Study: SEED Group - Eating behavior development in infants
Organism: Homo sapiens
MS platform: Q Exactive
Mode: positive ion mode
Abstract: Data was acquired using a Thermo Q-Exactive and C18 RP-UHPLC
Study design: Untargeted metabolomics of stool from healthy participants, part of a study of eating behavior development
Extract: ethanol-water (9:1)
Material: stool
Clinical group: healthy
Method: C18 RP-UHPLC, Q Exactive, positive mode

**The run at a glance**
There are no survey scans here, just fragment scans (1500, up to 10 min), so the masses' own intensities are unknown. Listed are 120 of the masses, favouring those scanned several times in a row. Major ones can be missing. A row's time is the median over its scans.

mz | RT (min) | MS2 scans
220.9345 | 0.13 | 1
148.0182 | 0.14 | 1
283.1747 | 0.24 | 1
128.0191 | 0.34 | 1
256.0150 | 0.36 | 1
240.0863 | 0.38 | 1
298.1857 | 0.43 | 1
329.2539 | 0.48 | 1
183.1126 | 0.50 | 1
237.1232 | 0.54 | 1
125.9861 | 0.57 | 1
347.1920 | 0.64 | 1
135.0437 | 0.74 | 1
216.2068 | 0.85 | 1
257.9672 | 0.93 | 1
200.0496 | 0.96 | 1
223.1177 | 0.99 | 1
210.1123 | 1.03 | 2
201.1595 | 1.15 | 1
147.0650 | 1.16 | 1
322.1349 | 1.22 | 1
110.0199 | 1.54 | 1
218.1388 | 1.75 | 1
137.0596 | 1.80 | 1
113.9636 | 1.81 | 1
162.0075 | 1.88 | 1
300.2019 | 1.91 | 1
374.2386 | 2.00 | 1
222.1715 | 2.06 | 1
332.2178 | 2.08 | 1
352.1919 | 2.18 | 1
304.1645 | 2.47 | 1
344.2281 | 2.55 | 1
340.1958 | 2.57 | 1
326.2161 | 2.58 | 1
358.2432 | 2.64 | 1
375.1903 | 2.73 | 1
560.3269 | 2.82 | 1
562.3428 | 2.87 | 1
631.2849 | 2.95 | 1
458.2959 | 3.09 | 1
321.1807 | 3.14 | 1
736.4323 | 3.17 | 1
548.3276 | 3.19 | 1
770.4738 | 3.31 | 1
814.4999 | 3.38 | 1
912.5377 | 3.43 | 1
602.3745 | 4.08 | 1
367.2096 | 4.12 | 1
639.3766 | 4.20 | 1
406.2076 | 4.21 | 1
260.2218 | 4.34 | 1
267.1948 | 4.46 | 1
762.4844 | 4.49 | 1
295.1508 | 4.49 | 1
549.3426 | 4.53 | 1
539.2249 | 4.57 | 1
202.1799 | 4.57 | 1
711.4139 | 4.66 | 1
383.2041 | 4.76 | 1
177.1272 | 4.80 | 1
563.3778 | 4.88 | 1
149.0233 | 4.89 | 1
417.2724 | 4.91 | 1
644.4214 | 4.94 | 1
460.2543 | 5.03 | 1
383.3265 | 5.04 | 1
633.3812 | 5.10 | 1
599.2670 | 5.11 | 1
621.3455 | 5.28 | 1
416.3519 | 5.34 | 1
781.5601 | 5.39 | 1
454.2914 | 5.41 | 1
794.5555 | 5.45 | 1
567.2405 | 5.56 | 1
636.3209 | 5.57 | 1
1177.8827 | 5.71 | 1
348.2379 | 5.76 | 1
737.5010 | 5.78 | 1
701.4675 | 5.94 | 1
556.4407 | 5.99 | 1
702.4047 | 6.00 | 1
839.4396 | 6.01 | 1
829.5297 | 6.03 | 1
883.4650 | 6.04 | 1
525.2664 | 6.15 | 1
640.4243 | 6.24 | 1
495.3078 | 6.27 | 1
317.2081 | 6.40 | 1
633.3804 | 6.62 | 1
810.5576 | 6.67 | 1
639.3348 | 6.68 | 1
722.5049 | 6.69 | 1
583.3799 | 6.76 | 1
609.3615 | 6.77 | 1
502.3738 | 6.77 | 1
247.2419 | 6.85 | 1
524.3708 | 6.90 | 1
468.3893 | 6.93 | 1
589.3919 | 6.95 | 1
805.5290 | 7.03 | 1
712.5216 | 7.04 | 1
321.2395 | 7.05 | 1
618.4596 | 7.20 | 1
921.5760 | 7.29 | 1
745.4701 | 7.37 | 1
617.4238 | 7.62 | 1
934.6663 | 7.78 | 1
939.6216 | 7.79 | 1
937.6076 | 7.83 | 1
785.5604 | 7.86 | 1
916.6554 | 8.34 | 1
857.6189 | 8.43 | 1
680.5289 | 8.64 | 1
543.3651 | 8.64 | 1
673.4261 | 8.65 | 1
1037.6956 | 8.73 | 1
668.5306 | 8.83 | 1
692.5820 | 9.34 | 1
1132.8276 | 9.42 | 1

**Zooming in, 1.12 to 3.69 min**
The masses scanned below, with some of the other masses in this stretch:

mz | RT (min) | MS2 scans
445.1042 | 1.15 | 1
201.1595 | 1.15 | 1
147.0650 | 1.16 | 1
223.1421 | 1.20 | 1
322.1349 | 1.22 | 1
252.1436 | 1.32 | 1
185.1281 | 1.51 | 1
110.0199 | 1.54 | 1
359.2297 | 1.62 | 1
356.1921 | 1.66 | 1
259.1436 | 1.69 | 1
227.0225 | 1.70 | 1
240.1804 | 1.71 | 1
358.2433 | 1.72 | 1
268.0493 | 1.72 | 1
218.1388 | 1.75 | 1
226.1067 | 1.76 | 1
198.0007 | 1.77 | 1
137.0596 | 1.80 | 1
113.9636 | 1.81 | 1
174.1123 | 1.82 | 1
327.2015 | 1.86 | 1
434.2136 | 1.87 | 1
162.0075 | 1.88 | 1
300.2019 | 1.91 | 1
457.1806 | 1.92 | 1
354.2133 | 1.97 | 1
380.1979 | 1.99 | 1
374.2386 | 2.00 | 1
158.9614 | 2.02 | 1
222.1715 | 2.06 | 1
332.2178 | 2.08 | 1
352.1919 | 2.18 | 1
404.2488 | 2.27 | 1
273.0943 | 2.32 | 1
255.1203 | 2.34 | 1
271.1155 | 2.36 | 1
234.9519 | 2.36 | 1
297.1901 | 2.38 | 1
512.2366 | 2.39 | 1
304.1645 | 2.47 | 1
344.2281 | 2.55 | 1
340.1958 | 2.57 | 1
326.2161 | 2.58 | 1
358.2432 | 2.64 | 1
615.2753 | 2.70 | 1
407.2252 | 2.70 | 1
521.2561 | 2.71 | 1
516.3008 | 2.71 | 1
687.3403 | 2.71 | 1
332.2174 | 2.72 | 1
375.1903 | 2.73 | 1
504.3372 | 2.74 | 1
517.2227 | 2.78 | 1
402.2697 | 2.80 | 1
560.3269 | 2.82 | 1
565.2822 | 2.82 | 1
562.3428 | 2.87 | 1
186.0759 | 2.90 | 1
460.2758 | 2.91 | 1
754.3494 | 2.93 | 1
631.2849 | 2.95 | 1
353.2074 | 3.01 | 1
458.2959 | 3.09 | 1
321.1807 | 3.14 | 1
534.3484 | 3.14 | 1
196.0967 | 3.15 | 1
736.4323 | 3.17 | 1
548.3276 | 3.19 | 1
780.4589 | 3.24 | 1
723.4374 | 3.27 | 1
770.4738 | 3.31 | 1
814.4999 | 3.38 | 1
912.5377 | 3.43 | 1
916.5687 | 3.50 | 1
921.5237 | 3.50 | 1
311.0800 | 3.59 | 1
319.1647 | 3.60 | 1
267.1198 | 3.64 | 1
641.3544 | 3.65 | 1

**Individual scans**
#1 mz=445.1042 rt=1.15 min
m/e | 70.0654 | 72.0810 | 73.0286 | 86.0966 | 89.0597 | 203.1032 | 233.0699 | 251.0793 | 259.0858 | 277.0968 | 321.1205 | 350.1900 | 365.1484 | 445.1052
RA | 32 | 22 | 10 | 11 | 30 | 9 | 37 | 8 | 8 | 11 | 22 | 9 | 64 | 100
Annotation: Mass differences fit SO3 to 365.1484. Fragments with one fitting formula: 89.0597 C4H9O2+, 86.0966 C5H12N+, 73.0286 C3H5O2+, 72.0810 C4H10N+, 70.0654 C4H8N+. Formula: undetermined. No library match.

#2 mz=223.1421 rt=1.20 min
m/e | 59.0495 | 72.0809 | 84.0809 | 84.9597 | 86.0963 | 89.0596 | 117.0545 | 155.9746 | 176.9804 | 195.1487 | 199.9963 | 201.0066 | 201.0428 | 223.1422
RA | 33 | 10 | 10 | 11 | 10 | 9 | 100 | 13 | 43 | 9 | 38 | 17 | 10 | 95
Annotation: Likely formula C10H20N2O2 ([M+Na]+, ion C10H20N2NaO2+). Another ion of the same compound would help confirm this. Confidence 0.78.
Annotated peaks:
  223.1422 = C10H20N2NaO2+ precursor
  86.0963 = C5H12N+
  84.0809 = C5H10N+
  72.0809 = C4H10N+
  59.0495 = C3H7O+

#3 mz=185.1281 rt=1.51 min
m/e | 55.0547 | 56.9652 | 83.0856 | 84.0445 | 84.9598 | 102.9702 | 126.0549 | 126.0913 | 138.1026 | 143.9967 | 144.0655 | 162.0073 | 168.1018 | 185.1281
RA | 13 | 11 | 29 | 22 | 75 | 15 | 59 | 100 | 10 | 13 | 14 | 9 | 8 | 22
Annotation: Tentative composition C9H17N2O2+. This spectrum alone may not be enough to confirm it. Confidence 0.75.
Annotated peaks:
  185.1281 = C9H17N2O2+ precursor
  168.1018 = C9H14NO2+ loss of NH3
  126.0913 = C7H12NO+ loss of C2H5NO
  126.0549 = C6H8NO2+ loss of C3H9N
  84.0445 = C4H6NO+
  83.0856 = C6H11+
  55.0547 = C4H7+

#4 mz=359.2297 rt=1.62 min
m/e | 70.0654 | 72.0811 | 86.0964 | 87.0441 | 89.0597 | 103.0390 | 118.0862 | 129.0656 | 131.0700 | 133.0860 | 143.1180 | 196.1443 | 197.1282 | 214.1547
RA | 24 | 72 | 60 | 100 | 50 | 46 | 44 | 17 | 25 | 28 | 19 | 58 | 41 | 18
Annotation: Likely formula C16H30N4O5 ([M+H]+, ion C16H31N4O5+). This scan alone may not settle the call. Confidence 0.77.
Structure candidates for C16H30N4O5 [M+H]+, most likely first:
  Gln-Val-Leu, CC(C)CC(NC(=O)C(NC(=O)C(N)CCC(N)=O)C(C)C)C(=O)O, p=13%
  Gln-Val-Ile, CCC(C)C(NC(=O)C(NC(=O)C(N)CCC(N)=O)C(C)C)C(=O)O, p=7%
  Gln-Leu-Val, CC(C)CC(NC(=O)C(N)CCC(N)=O)C(=O)NC(C(=O)O)C(C)C, p=4%
  other, p=76%
Annotated peaks:
  214.1547 = C10H20N3O2+
  197.1282 = C10H17N2O2+
  196.1443 = C10H18N3O+
  143.1180 = C7H15N2O+
  131.0700 = C6H11O3+
  129.0656 = C5H9N2O2+
  118.0862 = C5H12NO2+
  103.0390 = C4H7O3+
  89.0597 = C4H9O2+
  87.0441 = C4H7O2+
  86.0964 = C5H12N+
  72.0811 = C4H10N+
  70.0654 = C4H8N+

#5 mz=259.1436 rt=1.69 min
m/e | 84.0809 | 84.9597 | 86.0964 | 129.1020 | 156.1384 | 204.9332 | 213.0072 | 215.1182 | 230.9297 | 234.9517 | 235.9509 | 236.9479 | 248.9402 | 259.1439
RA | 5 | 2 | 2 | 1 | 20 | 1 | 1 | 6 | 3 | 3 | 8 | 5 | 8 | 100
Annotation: Tentative composition C15H19N2O2+.

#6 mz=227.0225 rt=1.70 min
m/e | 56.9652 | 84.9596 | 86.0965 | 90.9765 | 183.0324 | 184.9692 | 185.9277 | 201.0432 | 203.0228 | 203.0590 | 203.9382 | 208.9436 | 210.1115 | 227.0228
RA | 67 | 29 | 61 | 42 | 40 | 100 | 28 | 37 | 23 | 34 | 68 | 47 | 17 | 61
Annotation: Mass differences fit CO2 to 183.0324. Formula: undetermined. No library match.

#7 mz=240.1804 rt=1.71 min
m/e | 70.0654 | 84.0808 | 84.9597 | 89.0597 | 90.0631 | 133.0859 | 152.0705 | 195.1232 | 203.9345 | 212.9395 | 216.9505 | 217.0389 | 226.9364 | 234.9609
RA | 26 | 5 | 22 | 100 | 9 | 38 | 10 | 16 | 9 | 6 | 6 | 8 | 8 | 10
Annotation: Ion formula C10H26NO5+; adduct and structure open. Confidence 0.93. Likely class: Organooxygen compounds. This scan alone may not settle the call.
Annotated peaks:
  195.1232 = C8H19O5+ loss of C2H7N
  89.0597 = C4H9O2+

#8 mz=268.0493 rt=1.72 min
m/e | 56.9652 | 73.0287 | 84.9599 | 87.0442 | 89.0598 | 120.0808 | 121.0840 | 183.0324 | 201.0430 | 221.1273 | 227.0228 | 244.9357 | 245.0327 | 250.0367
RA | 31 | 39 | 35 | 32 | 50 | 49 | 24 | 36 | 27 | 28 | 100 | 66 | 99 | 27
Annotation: Fragments with one fitting formula: 120.0808 C8H10N+, 89.0598 C4H9O2+, 87.0442 C4H7O2+, 73.0287 C3H5O2+. Formula: undetermined. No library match.

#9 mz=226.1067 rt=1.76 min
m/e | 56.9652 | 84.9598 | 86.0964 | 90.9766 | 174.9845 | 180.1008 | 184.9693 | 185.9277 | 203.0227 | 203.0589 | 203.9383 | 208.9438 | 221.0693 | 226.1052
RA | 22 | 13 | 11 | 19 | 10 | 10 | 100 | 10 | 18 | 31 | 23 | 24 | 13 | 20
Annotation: Tentative composition C11H16NO4+. This scan alone may not settle the call. Some main peaks are unassigned, so the spectrum may be mixed.

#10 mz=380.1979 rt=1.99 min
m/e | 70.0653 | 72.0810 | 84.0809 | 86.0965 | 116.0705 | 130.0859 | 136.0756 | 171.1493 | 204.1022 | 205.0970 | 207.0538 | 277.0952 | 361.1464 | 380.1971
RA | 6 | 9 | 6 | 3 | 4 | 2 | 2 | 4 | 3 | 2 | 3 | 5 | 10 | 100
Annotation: Fragments with one fitting formula: 171.1493 C9H19N2O+, 116.0705 C5H10NO2+, 86.0965 C5H12N+, 84.0809 C5H10N+, 72.0810 C4H10N+, 70.0653 C4H8N+. Formula: undetermined. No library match.

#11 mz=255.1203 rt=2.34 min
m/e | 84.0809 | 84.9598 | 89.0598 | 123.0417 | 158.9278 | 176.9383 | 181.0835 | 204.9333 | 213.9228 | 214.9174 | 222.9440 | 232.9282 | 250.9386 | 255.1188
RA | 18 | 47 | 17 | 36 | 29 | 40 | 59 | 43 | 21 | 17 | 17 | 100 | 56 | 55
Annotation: Reads as inorganic or metal-containing ion. Confidence 0.80.

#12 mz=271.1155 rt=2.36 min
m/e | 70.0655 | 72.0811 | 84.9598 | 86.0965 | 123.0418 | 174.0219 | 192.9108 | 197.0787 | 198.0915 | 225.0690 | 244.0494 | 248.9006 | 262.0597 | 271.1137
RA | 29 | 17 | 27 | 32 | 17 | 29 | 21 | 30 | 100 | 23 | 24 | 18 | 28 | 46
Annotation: Reads as inorganic or metal-containing ion. This scan alone may not settle the call. Confidence 0.70.

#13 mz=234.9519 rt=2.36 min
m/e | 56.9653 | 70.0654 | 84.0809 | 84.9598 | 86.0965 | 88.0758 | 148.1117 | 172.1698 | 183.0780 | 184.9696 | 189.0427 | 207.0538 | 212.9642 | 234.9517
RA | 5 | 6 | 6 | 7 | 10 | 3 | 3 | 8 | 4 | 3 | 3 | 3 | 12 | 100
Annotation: Formula: undetermined. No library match.

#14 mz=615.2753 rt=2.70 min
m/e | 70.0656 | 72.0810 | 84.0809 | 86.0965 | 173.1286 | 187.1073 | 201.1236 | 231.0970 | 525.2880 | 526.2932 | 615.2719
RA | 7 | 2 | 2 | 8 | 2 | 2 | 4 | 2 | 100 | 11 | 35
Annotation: Fragments with one fitting formula: 86.0965 C5H12N+, 70.0656 C4H8N+. Formula: undetermined. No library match.

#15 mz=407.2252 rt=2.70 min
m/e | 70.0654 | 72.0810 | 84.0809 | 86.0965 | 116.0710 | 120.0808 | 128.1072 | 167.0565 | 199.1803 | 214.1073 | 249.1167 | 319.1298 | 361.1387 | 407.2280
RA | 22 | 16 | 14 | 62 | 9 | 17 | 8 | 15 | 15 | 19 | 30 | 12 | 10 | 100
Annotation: Likely formula C18H32N4O5 ([M+Na]+, ion C18H32N4NaO5+). Another ion of the same compound would help confirm this. Confidence 0.80.
Annotated peaks:
  407.2280 = C18H32N4NaO5+ precursor
  249.1167 = C6H18N4NaO5+
  214.1073 = C10H16NO4+
  199.1803 = C11H23N2O+
  167.0565 = C6H7N4O2+
  128.1072 = C7H14NO+
  120.0808 = C8H10N+
  116.0710 = C5H10NO2+
  86.0965 = C5H12N+
  84.0809 = C5H10N+
  72.0810 = C4H10N+
  70.0654 = C4H8N+

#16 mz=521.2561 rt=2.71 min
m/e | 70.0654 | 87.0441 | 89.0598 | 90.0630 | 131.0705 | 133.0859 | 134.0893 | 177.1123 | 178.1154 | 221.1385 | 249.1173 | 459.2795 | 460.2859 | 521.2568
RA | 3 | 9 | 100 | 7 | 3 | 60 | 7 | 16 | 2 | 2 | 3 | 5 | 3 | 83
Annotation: Likely formula C22H42O12 ([M+Na]+, ion C22H42NaO12+). Another ion of the same compound would help confirm this. Confidence 0.90.
Annotated peaks:
  521.2568 = C22H42NaO12+ precursor
  177.1123 = C8H17O4+
  89.0598 = C4H9O2+
  87.0441 = C4H7O2+

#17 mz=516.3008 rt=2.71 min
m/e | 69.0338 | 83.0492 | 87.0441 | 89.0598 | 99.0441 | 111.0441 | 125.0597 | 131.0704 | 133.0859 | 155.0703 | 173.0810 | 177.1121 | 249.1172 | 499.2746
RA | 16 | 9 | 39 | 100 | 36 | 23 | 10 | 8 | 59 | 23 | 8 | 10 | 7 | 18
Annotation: Appears at about the same time as scan 16, and together they fit one molecule, C22H42O12, as [M+Na]+ there and [M+NH4]+ here. The ion is then C22H46NO12+.
Structure candidates for C22H42O12 [M+NH4]+, most likely first:
  OCCOCCOCCOCCOC1COC2C(OCCOCCOCCOCCO)COC12, p=28%
  O=C(CCCCC(=O)OCCOCCOCCOCCO)OCCOCCOCCOCCO, p=6%
  OCCOCCOCCOCCOCCOC1COC2C(OCCOCCOCCO)COC12 (in silico), p=3%
  other, p=63%
Annotated peaks:
  499.2746 = C22H43O12+ loss of NH3
  177.1121 = C8H17O4+
  173.0810 = C8H13O4+
  155.0703 = C8H11O3+
  131.0704 = C6H11O3+
  125.0597 = C7H9O2+
  111.0441 = C6H7O2+
  99.0441 = C5H7O2+
  89.0598 = C4H9O2+
  87.0441 = C4H7O2+
  83.0492 = C5H7O+
  69.0338 = C4H5O+

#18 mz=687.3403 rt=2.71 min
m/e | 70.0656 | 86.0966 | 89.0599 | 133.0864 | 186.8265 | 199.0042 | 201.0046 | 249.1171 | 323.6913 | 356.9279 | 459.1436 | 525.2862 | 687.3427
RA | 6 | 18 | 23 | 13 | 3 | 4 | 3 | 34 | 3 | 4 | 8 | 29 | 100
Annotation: Mass differences fit C6H10O5 to 525.2862. Fragments with one fitting formula: 89.0599 C4H9O2+, 86.0966 C5H12N+, 70.0656 C4H8N+. Formula: undetermined. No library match.

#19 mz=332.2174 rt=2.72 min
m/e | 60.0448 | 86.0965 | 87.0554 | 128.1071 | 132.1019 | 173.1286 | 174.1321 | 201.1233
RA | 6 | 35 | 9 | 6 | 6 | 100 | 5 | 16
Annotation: Likely formula C15H29N3O5 ([M+H]+, ion C15H30N3O5+). Confidence 1.00. Likely class: Carboxylic acids and derivatives.
Structure candidates for C15H29N3O5 [M+H]+, most likely first:
  Ser-Ile-Ile, CCC(C)C(NC(=O)C(NC(=O)C(N)CO)C(C)CC)C(=O)O, p=16%
  Ser-Ile-Leu, CCC(C)C(NC(=O)C(N)CO)C(=O)NC(CC(C)C)C(=O)O, p=10%
  Ser-Leu-Leu, CC(C)CC(NC(=O)C(CC(C)C)NC(=O)C(N)CO)C(=O)O, p=4%
  Ser-Leu-Ile, CCC(C)C(NC(=O)C(CC(C)C)NC(=O)C(N)CO)C(=O)O, p=4%
  other, p=66%
Annotated peaks:
  201.1233 = C9H17N2O3+
  173.1286 = C8H17N2O2+
  132.1019 = C6H14NO2+
  128.1071 = C7H14NO+
  87.0554 = C3H7N2O+
  86.0965 = C5H12N+
  60.0448 = C2H6NO+

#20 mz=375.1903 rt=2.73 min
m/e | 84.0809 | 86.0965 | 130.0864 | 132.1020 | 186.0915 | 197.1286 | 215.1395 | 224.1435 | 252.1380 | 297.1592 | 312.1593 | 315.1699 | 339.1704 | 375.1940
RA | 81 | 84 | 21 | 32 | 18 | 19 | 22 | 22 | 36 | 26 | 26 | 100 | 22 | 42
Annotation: Likely formula C20H26N2O5 ([M+H]+, ion C20H27N2O5+). Confidence 0.88.
Annotated peaks:
  375.1940 = C20H27N2O5+ precursor
  339.1704 = C20H23N2O3+ loss of 2 H2O
  315.1699 = C18H23N2O3+ loss of C2H4O2
  312.1593 = C19H22NO3+ loss of CH5NO2
  297.1592 = C18H21N2O2+ loss of C2H6O3
  252.1380 = C17H18NO+
  224.1435 = C16H18N+
  215.1395 = C10H19N2O3+
  197.1286 = C10H17N2O2+
  186.0915 = C12H12NO+
  132.1020 = C6H14NO2+
  130.0864 = C6H12NO2+
  86.0965 = C5H12N+
  84.0809 = C5H10N+

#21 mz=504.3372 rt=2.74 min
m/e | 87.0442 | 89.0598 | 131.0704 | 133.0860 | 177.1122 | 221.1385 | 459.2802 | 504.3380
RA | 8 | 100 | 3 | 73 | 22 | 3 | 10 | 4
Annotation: Tentatively CCOCCOCCOCCOCCOCCOCCOCCOCCOCCOCCO (C22H46O11, [M+NH4]+). Confidence 0.64. Likely class: Organooxygen compounds.
Structure candidates for C22H46O11 [M+NH4]+, most likely first:
  CCOCCOCCOCCOCCOCCOCCOCCOCCOCCOCCO, p=64%
  OCCOCCOCCOCCOCCCCOCCOCCOCCOCCOCCO, p=3%
  other, p=33%
Annotated peaks:
  504.3380 = C22H50NO11+ precursor
  459.2802 = C20H43O11+ loss of C2H7N
  177.1122 = C8H17O4+
  89.0598 = C4H9O2+
  87.0442 = C4H7O2+

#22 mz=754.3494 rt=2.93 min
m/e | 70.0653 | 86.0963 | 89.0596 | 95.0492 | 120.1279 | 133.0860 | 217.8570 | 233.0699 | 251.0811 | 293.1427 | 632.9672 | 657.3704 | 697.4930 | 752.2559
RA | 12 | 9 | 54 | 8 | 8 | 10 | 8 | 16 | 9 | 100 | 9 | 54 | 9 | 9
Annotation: Fragments with one fitting formula: 95.0492 C6H7O+, 89.0596 C4H9O2+, 86.0963 C5H12N+, 70.0653 C4H8N+. Formula: undetermined. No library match.

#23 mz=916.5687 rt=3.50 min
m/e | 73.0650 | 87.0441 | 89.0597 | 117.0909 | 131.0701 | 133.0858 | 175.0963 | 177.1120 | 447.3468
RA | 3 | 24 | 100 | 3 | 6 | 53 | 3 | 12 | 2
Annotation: Likely OCCOCCOCCOCCOCCOCCOCCOCCOCCOCCOCCOCCOCCOCCOCCOCCOCCOCCOCCOCCO (C40H82O21, [M+NH4]+). Confidence 0.77. Likely class: Organooxygen compounds.
Structure candidates for C40H82O21 [M+NH4]+, most likely first:
  OCCOCCOCCOCCOCCOCCOCCOCCOCCOCCOCCOCCOCCOCCOCCOCCOCCOCCOCCOCCO, p=77%
  other, p=23%
Annotated peaks:
  177.1120 = C8H17O4+ from *CCOCCOCCOCCO
  131.0701 = C6H11O3+
  89.0597 = C4H9O2+ from *CCOCCO
  87.0441 = C4H7O2+

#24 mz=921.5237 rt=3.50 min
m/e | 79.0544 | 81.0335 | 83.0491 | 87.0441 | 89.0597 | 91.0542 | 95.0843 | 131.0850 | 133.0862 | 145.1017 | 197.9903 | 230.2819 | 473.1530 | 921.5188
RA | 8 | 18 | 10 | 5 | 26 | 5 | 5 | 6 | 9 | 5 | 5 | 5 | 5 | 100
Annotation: Appears at about the same time as scan 23, and together they fit one molecule, C40H82O21, as [M+NH4]+ there and [M+Na]+ here. Tentatively OCCOCCOCCOCCOCCOCCOCCOCCOCCOCCOCCOCCOCCOCCOCCOCCOCCOCCOCCOCCO (C40H82O21, [M+Na]+). This scan alone may not settle the call. Confidence 0.60.
Structure candidates for C40H82O21 [M+Na]+, most likely first:
  OCCOCCOCCOCCOCCOCCOCCOCCOCCOCCOCCOCCOCCOCCOCCOCCOCCOCCOCCOCCO, p=60%
  other, p=40%
Annotated peaks:
  921.5188 = C40H82NaO21+ precursor
  145.1017 = C11H13+
  131.0850 = C10H11+
  91.0542 = C7H7+
  89.0597 = C4H9O2+
  87.0441 = C4H7O2+
  83.0491 = C5H7O+
  81.0335 = C5H5O+
  79.0544 = C6H7+

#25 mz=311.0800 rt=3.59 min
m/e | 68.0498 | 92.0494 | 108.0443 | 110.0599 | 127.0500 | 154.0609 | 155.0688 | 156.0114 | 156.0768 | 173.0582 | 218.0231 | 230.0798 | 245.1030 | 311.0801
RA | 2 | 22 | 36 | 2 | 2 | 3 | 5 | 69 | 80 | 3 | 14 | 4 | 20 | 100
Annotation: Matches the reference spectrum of Sulfadimethoxine. Formula C12H14N4O4S, ion [M+H]+, structure COc1cc(NS(=O)(=O)c2ccc(N)cc2)nc(OC)n1. The isomer Sulfadoxine (COc1ncnc(NS(=O)(=O)c2ccc(N)cc2)c1OC) fits about as well.
Annotated peaks:
  311.0801 = C12H15N4O4S+ precursor
  245.1030 = C12H13N4O2+ loss of H2O2S
  218.0231 = C6H8N3O4S+ loss of C6H7N
  156.0768 = C6H10N3O2+
  156.0114 = C6H6NO2S+
  154.0609 = C6H8N3O2+
  127.0500 = C5H7N2O2+
  110.0599 = C6H8NO+
  108.0443 = C6H6NO+
  92.0494 = C6H6N+

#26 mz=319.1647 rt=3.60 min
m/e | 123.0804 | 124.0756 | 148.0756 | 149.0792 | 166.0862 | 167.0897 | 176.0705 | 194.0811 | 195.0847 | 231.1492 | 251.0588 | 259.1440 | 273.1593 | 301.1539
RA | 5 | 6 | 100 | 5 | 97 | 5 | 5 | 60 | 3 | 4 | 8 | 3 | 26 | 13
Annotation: Likely formula C17H22N2O4 ([M+H]+, ion C17H23N2O4+). Confidence 0.96.
Annotated peaks:
  301.1539 = C17H21N2O3+ loss of H2O
  273.1593 = C16H21N2O2+ loss of CH2O2
  231.1492 = C14H19N2O+ loss of C3H4O3
  194.0811 = C10H12NO3+
  176.0705 = C10H10NO2+
  166.0862 = C9H12NO2+
  148.0756 = C9H10NO+
  124.0756 = C7H10NO+
  123.0804 = C8H11O+

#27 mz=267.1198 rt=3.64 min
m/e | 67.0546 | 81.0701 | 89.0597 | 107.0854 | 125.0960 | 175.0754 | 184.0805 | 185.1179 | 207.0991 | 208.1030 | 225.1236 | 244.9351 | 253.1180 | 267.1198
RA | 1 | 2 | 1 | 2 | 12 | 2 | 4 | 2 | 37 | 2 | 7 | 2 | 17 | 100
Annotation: Likely formula C12H20O5 ([M+Na]+, ion C12H20NaO5+). Confidence 0.98.
Annotated peaks:
  267.1198 = C12H20NaO5+ precursor
  207.0991 = C10H16NaO3+ loss of C2H4O2
  185.1179 = C10H17O3+ loss of C2H3NaO2
  175.0754 = C11H11O2+
  125.0960 = C8H13O+
  107.0854 = C8H11+
  81.0701 = C6H9+

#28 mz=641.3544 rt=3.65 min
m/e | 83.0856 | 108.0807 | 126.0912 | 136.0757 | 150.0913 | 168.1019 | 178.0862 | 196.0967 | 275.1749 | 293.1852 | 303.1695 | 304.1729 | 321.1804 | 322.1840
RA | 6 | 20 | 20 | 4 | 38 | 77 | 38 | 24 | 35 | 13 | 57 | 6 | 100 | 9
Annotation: Tentative composition C34H49N4O8+. Another ion of the same compound would help confirm this. Confidence 0.86.
Annotated peaks:
  321.1804 = C17H25N2O4+
  303.1695 = C17H23N2O3+
  293.1852 = C16H25N2O3+
  275.1749 = C16H23N2O2+
  196.0967 = C10H14NO3+
  178.0862 = C10H12NO2+
  168.1019 = C9H14NO2+
  150.0913 = C9H12NO+
  136.0757 = C8H10NO+
  126.0912 = C7H12NO+
  108.0807 = C7H10N+
  83.0856 = C6H11+

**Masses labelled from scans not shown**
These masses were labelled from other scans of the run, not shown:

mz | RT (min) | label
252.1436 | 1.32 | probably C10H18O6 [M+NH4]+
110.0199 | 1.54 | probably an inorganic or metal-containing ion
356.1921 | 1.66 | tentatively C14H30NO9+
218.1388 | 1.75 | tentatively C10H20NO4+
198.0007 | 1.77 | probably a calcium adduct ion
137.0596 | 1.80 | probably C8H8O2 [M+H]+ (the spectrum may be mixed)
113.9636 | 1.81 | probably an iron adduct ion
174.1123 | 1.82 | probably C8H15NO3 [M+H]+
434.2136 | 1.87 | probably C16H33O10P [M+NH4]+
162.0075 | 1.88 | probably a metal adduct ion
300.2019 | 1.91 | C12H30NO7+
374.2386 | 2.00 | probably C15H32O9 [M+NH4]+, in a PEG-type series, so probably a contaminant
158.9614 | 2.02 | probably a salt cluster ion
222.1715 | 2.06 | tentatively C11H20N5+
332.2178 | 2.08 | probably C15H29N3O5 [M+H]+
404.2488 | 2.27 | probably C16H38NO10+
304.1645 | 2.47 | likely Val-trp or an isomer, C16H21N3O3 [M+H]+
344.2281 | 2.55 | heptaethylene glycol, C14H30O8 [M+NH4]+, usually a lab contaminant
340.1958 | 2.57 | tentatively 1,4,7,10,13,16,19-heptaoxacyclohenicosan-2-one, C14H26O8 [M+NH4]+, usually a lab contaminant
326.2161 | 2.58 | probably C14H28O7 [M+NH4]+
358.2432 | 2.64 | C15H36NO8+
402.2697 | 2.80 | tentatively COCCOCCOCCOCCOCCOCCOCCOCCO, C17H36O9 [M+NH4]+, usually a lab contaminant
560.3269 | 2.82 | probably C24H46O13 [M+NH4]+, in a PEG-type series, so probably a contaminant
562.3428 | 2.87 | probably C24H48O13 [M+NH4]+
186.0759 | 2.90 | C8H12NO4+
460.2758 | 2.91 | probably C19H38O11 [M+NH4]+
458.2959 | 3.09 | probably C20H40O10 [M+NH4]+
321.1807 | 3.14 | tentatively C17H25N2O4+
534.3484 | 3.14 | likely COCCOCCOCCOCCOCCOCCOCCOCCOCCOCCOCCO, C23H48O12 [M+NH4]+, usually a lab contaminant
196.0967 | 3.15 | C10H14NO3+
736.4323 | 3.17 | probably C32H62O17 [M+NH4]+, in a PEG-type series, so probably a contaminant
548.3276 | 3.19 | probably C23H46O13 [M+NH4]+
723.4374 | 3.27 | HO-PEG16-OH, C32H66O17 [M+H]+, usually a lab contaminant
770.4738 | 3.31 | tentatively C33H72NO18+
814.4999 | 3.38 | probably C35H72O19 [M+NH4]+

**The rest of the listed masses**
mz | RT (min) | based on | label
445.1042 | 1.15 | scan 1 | not assigned
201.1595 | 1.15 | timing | probably [M+H]+ of the molecule that gives 223.1421 (C10H20N2O2)
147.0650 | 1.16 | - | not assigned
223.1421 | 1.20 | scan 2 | probably C10H20N2O2 [M+Na]+
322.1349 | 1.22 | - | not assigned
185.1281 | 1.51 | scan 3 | tentatively C9H17N2O2+
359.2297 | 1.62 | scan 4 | probably C16H30N4O5 [M+H]+
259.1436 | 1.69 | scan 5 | tentatively C15H19N2O2+
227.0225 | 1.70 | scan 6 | not assigned
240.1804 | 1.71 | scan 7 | probably C10H26NO5+
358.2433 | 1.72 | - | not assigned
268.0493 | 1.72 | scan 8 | not assigned
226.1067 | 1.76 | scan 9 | tentatively C11H16NO4+ (the spectrum may be mixed)
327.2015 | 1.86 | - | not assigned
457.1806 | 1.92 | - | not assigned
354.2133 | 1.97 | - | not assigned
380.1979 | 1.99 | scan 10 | not assigned
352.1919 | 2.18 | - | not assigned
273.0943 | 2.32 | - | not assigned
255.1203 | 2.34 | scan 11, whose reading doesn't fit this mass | not assigned
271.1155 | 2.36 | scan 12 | probably an inorganic or metal-containing ion
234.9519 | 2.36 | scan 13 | not assigned
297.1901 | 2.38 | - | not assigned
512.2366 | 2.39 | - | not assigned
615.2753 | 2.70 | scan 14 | not assigned
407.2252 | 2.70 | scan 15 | probably C18H32N4O5 [M+Na]+
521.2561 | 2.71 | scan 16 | probably C22H42O12 [M+Na]+, in a PEG-type series, so probably a contaminant
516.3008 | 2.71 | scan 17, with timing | probably [M+NH4]+ of the molecule that gives 521.2561 (C22H42O12), in a PEG-type series, so probably a contaminant
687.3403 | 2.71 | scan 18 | not assigned
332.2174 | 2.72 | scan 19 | probably C15H29N3O5 [M+H]+
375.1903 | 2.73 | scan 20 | probably C20H26N2O5 [M+H]+
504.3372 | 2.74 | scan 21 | tentatively CCOCCOCCOCCOCCOCCOCCOCCOCCOCCOCCO, C22H46O11 [M+NH4]+, usually a lab contaminant
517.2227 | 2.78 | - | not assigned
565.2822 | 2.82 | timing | probably [M+Na]+ of the molecule that gives 560.3269 (C24H46O13), in a PEG-type series, so probably a contaminant
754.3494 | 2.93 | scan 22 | not assigned
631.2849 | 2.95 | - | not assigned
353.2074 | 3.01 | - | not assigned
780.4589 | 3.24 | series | likely a PEG-type polymer or detergent, one of a series with steps of C2H4O
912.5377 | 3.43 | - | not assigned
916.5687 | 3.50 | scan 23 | likely OCCOCCOCCOCCOCCOCCOCCOCCOCCOCCOCCOCCOCCOCCOCCOCCOCCOCCOCCOCCO, C40H82O21 [M+NH4]+, usually a lab contaminant
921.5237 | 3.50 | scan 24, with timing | probably [M+Na]+ of the molecule that gives 916.5687 (C40H82O21), usually a lab contaminant
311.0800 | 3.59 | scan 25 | putatively Sulfadimethoxine or an isomer, C12H14N4O4S [M+H]+, often an added standard
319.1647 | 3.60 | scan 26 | probably C17H22N2O4 [M+H]+
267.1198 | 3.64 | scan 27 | probably C12H20O5 [M+Na]+
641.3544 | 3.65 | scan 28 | tentatively C34H49N4O8+

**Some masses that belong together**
- At 1.20 min, 2 masses probably come from one molecule, C10H20N2O2: 223.1421 [M+Na]+ and 201.1595 [M+H]+.
- At 2.71 min, 2 masses probably come from one molecule, C22H42O12, in a PEG-type series, so probably a contaminant: 521.2561 [M+Na]+ and 516.3008 [M+NH4]+.
- At 2.82 min, 2 masses probably come from one molecule, C24H46O13, in a PEG-type series, so probably a contaminant: 560.3269 [M+NH4]+ and 565.2822 [M+Na]+.
- At 3.50 min, 2 masses probably come from one molecule, likely OCCOCCOCCOCCOCCOCCOCCOCCOCCOCCOCCOCCOCCOCCOCCOCCOCCOCCOCCOCCO (C40H82O21), usually a lab contaminant: 916.5687 [M+NH4]+ and 921.5237 [M+Na]+.